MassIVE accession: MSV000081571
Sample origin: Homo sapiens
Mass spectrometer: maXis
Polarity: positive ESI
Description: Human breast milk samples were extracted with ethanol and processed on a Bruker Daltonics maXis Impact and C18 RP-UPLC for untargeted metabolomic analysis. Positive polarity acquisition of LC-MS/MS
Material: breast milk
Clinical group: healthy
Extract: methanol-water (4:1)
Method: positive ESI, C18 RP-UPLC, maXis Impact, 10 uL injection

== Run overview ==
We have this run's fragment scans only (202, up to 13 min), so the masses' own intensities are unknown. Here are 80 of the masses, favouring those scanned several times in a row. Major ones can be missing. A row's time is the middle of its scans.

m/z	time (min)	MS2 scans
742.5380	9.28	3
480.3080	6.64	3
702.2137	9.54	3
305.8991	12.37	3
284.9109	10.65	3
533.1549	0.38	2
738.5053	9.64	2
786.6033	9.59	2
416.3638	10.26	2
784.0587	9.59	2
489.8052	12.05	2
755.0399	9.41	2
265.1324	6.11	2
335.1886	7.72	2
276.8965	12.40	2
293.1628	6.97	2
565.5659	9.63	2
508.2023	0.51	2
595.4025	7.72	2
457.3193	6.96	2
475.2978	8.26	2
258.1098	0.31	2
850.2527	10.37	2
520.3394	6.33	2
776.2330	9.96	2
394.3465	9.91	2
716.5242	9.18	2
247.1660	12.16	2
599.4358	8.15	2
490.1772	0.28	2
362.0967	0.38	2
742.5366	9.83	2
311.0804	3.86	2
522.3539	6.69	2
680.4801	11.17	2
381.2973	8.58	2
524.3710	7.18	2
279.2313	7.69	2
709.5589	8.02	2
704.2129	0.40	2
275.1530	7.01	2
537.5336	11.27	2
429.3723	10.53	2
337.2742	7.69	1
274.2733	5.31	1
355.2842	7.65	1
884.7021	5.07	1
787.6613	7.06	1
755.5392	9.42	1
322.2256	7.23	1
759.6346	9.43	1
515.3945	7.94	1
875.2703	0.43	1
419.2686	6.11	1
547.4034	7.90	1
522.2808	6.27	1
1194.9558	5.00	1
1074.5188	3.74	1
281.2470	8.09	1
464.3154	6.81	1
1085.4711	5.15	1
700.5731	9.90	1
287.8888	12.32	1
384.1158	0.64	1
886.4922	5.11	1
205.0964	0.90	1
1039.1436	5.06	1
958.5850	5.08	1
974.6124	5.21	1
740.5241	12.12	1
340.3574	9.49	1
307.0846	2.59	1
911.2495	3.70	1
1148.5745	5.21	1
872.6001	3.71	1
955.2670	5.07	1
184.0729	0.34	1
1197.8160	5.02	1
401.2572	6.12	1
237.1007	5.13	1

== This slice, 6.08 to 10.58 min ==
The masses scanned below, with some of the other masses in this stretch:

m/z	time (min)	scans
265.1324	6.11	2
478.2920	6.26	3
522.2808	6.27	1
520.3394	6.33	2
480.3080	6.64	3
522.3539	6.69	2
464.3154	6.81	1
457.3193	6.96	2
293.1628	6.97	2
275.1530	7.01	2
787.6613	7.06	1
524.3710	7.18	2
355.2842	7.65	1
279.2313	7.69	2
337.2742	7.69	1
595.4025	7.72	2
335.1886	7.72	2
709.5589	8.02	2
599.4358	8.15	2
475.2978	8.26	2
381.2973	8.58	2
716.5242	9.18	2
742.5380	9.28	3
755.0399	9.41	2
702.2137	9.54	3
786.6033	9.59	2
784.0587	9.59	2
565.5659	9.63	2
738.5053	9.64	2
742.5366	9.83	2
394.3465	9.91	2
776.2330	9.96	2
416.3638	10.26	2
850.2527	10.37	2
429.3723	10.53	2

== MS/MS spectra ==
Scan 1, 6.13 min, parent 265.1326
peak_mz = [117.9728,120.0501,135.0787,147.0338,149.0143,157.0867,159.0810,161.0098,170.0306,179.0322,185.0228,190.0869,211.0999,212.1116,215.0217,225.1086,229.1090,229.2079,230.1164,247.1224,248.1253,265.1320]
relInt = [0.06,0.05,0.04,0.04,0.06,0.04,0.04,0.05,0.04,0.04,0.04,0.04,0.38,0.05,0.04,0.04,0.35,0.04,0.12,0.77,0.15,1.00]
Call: Ion formula probably C17H17N2O+. A better scan would help confirm this.

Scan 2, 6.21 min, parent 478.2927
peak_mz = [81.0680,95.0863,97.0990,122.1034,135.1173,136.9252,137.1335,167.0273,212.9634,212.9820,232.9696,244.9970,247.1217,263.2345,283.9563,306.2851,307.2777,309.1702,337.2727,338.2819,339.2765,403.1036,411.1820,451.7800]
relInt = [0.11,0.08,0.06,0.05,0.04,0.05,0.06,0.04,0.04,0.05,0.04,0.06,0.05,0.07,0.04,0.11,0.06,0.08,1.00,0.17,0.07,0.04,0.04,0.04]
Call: LPE 18:2, C23H44NO7P, [M+H]+; lysophosphatidylethanolamine by its class-specific fragments.
Annotated peaks:
  338.2819: C17H41NO3P+
  337.2727: C21H37O3+
  135.1173: C10H15+

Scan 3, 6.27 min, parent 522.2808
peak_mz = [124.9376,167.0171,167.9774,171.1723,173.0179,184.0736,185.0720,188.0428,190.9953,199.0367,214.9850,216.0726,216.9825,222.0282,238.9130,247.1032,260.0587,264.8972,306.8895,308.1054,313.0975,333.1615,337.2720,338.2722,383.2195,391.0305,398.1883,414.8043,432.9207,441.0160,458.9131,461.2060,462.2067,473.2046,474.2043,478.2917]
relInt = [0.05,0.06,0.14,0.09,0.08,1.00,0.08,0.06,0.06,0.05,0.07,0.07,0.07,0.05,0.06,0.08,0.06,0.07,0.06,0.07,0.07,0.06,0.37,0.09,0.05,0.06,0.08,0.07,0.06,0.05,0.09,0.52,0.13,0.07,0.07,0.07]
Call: C24H45NO9P+; most likely C24H44NO9P as [M+H]+. No structure assigned. Confidence 0.75. Likely class: Glycerophospholipids. A better scan would help confirm this.
Annotated peaks:
  478.2917: C23H45NO7P+ (loss of CO2)
  383.2195: C17H36O7P+
  337.2720: C21H37O3+
  199.0367: C5H12O6P+
  190.9953: C2H8O8P+
  184.0736: C5H15NO4P+

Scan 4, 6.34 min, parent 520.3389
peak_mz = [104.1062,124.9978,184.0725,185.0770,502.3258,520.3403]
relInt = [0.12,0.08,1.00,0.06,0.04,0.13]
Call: Level 3: LPC 18:2 | C26H50NO7P | [M+H]+.
Annotated peaks:
  520.3403: C26H51NO7P+ (precursor)
  502.3258: C26H49NO6P+ (loss of H2O)
  184.0725: C5H15NO4P+
  104.1062: C5H14NO+

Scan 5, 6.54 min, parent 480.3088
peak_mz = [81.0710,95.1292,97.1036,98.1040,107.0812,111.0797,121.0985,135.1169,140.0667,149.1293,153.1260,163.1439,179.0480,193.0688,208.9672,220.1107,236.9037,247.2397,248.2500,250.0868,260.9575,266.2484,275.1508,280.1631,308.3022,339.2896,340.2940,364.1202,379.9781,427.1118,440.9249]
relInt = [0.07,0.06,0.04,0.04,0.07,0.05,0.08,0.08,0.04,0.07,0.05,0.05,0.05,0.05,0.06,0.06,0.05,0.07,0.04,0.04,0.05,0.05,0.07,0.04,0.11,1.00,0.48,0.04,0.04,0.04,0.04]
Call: lysophosphatidylethanolamine; LPE 18:1; C23H46NO7P; [M+H]+.
Annotated peaks:
  339.2896: C21H39O3+
  220.1107: C16H14N+
  179.0480: C13H7O+
  153.1260: C10H17O+
  135.1169: C10H15+
  111.0797: C7H11O+

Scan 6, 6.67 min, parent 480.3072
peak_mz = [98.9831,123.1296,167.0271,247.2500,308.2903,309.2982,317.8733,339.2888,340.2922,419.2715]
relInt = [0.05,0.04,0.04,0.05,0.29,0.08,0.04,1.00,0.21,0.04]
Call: lysophosphatidylethanolamine; LPE 18:1; C23H46NO7P; [M+H]+.
Annotated peaks:
  339.2888: C21H39O3+
  98.9831: H4O4P+

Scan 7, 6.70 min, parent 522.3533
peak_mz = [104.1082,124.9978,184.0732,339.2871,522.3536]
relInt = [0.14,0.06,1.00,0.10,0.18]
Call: Ion formula C26H53NO7P+; adduct and structure open. Confidence 0.98. Likely class: Glycerophospholipids. A better scan would help confirm this.
Annotated peaks:
  522.3536: C26H53NO7P+ (precursor)
  339.2871: C21H39O3+
  184.0732: C5H15NO4P+

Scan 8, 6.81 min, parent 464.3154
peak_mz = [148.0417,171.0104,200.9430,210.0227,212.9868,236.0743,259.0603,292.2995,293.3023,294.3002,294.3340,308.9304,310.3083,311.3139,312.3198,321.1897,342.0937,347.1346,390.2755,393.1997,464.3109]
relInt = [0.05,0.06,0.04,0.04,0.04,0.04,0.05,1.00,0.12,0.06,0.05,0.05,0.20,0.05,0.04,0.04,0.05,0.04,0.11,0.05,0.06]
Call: Tentatively the lipid LPE O-18:2 (C23H46NO6P, [M+H]+). A better scan would help confirm this. Confidence 0.55.
Annotated peaks:
  464.3109: C23H47NO6P+ (precursor)
  390.2755: C20H41NO4P+ (loss of C3H6O2)
  310.3083: C20H40NO+
  292.2995: C20H38N+

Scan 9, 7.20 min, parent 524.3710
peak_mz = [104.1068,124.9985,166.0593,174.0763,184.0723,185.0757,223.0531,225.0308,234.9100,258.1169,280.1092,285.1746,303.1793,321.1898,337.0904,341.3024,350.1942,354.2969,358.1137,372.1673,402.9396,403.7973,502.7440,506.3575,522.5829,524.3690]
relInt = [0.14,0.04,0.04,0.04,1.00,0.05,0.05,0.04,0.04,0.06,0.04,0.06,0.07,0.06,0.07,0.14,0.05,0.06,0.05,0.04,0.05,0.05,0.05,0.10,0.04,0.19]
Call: lysophosphatidylcholine; LPC 18:0; C26H54NO7P; [M+H]+.
Annotated peaks:
  524.3690: C26H55NO7P+ (precursor)
  506.3575: C26H53NO6P+ (loss of H2O)
  341.3024: C21H41O3+
  184.0723: C5H15NO4P+
  174.0763: C7H12NO4+
  124.9985: C2H6O4P+
  104.1068: C5H14NO+

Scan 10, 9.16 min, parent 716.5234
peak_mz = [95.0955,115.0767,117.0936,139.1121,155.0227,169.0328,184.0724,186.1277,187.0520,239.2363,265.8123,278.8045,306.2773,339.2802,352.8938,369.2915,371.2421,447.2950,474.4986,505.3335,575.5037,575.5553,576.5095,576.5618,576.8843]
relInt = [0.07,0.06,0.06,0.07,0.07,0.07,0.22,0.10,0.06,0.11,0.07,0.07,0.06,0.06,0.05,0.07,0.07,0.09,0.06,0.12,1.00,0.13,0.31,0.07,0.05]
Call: Ion formula C39H75NO8P+; adduct and structure open. Confidence 0.99.
Annotated peaks:
  575.5037: C37H67O4+
  306.2773: C20H36NO+
  239.2363: C16H31O+
  187.0520: C8H12O3P+
  186.1277: C13H16N+
  184.0724: C5H15NO4P+
  139.1121: C9H15O+

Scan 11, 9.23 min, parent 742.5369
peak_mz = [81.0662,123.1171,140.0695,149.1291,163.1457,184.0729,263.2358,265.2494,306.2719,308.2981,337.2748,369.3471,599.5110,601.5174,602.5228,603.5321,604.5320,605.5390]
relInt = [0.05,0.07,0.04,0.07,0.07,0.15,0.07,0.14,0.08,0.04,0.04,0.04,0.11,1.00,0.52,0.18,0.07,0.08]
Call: Ion formula C41H77NO8P+; adduct and structure open. Confidence 0.99. Likely class: Glycerophospholipids.
Annotated peaks:
  603.5321: C39H71O4+
  602.5228: C35H73NO4P+
  601.5174: C39H69O4+
  263.2358: C18H31O+
  184.0729: C5H15NO4P+
  140.0695: C7H10NO2+
  123.1171: C9H15+

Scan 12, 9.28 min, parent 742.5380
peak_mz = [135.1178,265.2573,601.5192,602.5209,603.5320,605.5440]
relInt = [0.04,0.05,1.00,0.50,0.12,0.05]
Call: Lipid: PE 36:3 (C41H76NO8P, [M+H]+). Sum composition; the individual chains are not resolved.
Annotated peaks:
  603.5320: C39H71O4+
  601.5192: C39H69O4+

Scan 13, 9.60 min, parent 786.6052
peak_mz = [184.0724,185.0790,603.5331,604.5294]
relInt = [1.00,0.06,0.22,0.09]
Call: Ion formula C44H85NO8P+; adduct and structure open. Confidence 0.98.
Annotated peaks:
  604.5294: C38H70NO4+
  603.5331: C39H71O4+
  184.0724: C5H15NO4P+

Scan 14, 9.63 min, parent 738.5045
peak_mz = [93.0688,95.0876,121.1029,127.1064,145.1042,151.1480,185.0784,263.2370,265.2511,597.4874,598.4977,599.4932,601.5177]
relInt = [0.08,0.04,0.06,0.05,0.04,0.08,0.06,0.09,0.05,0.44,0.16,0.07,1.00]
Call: Level 3: PE 36:5 | C41H72NO8P | [M+H]+.
Annotated peaks:
  601.5177: C39H69O4+
  597.4874: C39H65O4+
  265.2511: C18H33O+
  263.2370: C18H31O+
  151.1480: C11H19+
  93.0688: C7H9+

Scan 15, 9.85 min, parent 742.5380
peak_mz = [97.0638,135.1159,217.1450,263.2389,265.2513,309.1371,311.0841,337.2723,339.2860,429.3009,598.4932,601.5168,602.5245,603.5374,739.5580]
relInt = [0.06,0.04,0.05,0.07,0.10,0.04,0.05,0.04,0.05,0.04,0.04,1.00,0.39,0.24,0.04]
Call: phosphatidylethanolamine; PE 36:3; C41H76NO8P; [M+H]+.
Annotated peaks:
  602.5245: C35H73NO4P+
  601.5168: C39H69O4+
  598.4932: C35H69NO4P+
  337.2723: C21H37O3+
  265.2513: C18H33O+
  135.1159: C10H15+
  97.0638: C6H9O+

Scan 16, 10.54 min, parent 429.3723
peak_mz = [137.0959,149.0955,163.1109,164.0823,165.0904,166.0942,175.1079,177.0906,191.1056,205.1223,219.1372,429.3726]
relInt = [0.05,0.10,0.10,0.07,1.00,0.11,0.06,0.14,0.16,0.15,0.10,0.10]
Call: Ion formula C29H49O2+; adduct and structure open. Confidence 0.98.
Annotated peaks:
  429.3726: C29H49O2+ (precursor)
  219.1372: C14H19O2+
  205.1223: C13H17O2+
  191.1056: C12H15O2+
  177.0906: C11H13O2+
  165.0904: C10H13O2+
  163.1109: C11H15O+
  149.0955: C10H13O+
  137.0959: C9H13O+
Structure candidates for C29H48O2 [M+H]+, most likely first:
  Cc1c(C)c2c(c(C)c1O)CCC(C)(C=CCC(C)CCCC(C)CCCC(C)C)O2: 26%
  not listed: 74%

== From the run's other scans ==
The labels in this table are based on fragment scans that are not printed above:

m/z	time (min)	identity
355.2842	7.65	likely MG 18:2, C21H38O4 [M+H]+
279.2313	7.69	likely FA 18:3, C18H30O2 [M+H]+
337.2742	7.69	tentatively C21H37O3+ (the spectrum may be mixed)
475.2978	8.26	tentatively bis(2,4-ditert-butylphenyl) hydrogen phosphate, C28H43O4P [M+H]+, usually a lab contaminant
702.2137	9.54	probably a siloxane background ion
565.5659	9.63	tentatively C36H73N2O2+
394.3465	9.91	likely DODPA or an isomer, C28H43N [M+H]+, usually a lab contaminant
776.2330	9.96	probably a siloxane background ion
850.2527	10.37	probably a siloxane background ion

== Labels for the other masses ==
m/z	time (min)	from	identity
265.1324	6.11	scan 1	tentatively C17H17N2O+
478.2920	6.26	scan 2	LPE 18:2, C23H44NO7P [M+H]+
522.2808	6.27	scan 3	probably C24H44NO9P [M+H]+
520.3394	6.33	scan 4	LPC 18:2, C26H50NO7P [M+H]+
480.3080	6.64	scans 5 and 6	LPE 18:1, C23H46NO7P [M+H]+
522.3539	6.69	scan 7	probably C26H53NO7P+
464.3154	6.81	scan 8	tentatively LPE O-18:2, C23H46NO6P [M+H]+
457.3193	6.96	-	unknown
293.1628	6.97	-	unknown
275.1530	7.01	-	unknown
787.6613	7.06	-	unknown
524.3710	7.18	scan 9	LPC 18:0, C26H54NO7P [M+H]+
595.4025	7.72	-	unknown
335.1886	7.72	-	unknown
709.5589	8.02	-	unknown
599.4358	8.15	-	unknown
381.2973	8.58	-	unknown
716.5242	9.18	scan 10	C39H75NO8P+
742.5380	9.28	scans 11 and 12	PE 36:3, C41H76NO8P [M+H]+
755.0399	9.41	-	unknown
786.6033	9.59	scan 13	C44H85NO8P+
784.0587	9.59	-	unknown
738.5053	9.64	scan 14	PE 36:5, C41H72NO8P [M+H]+
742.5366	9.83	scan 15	PE 36:3, C41H76NO8P [M+H]+
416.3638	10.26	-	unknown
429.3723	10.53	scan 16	C29H49O2+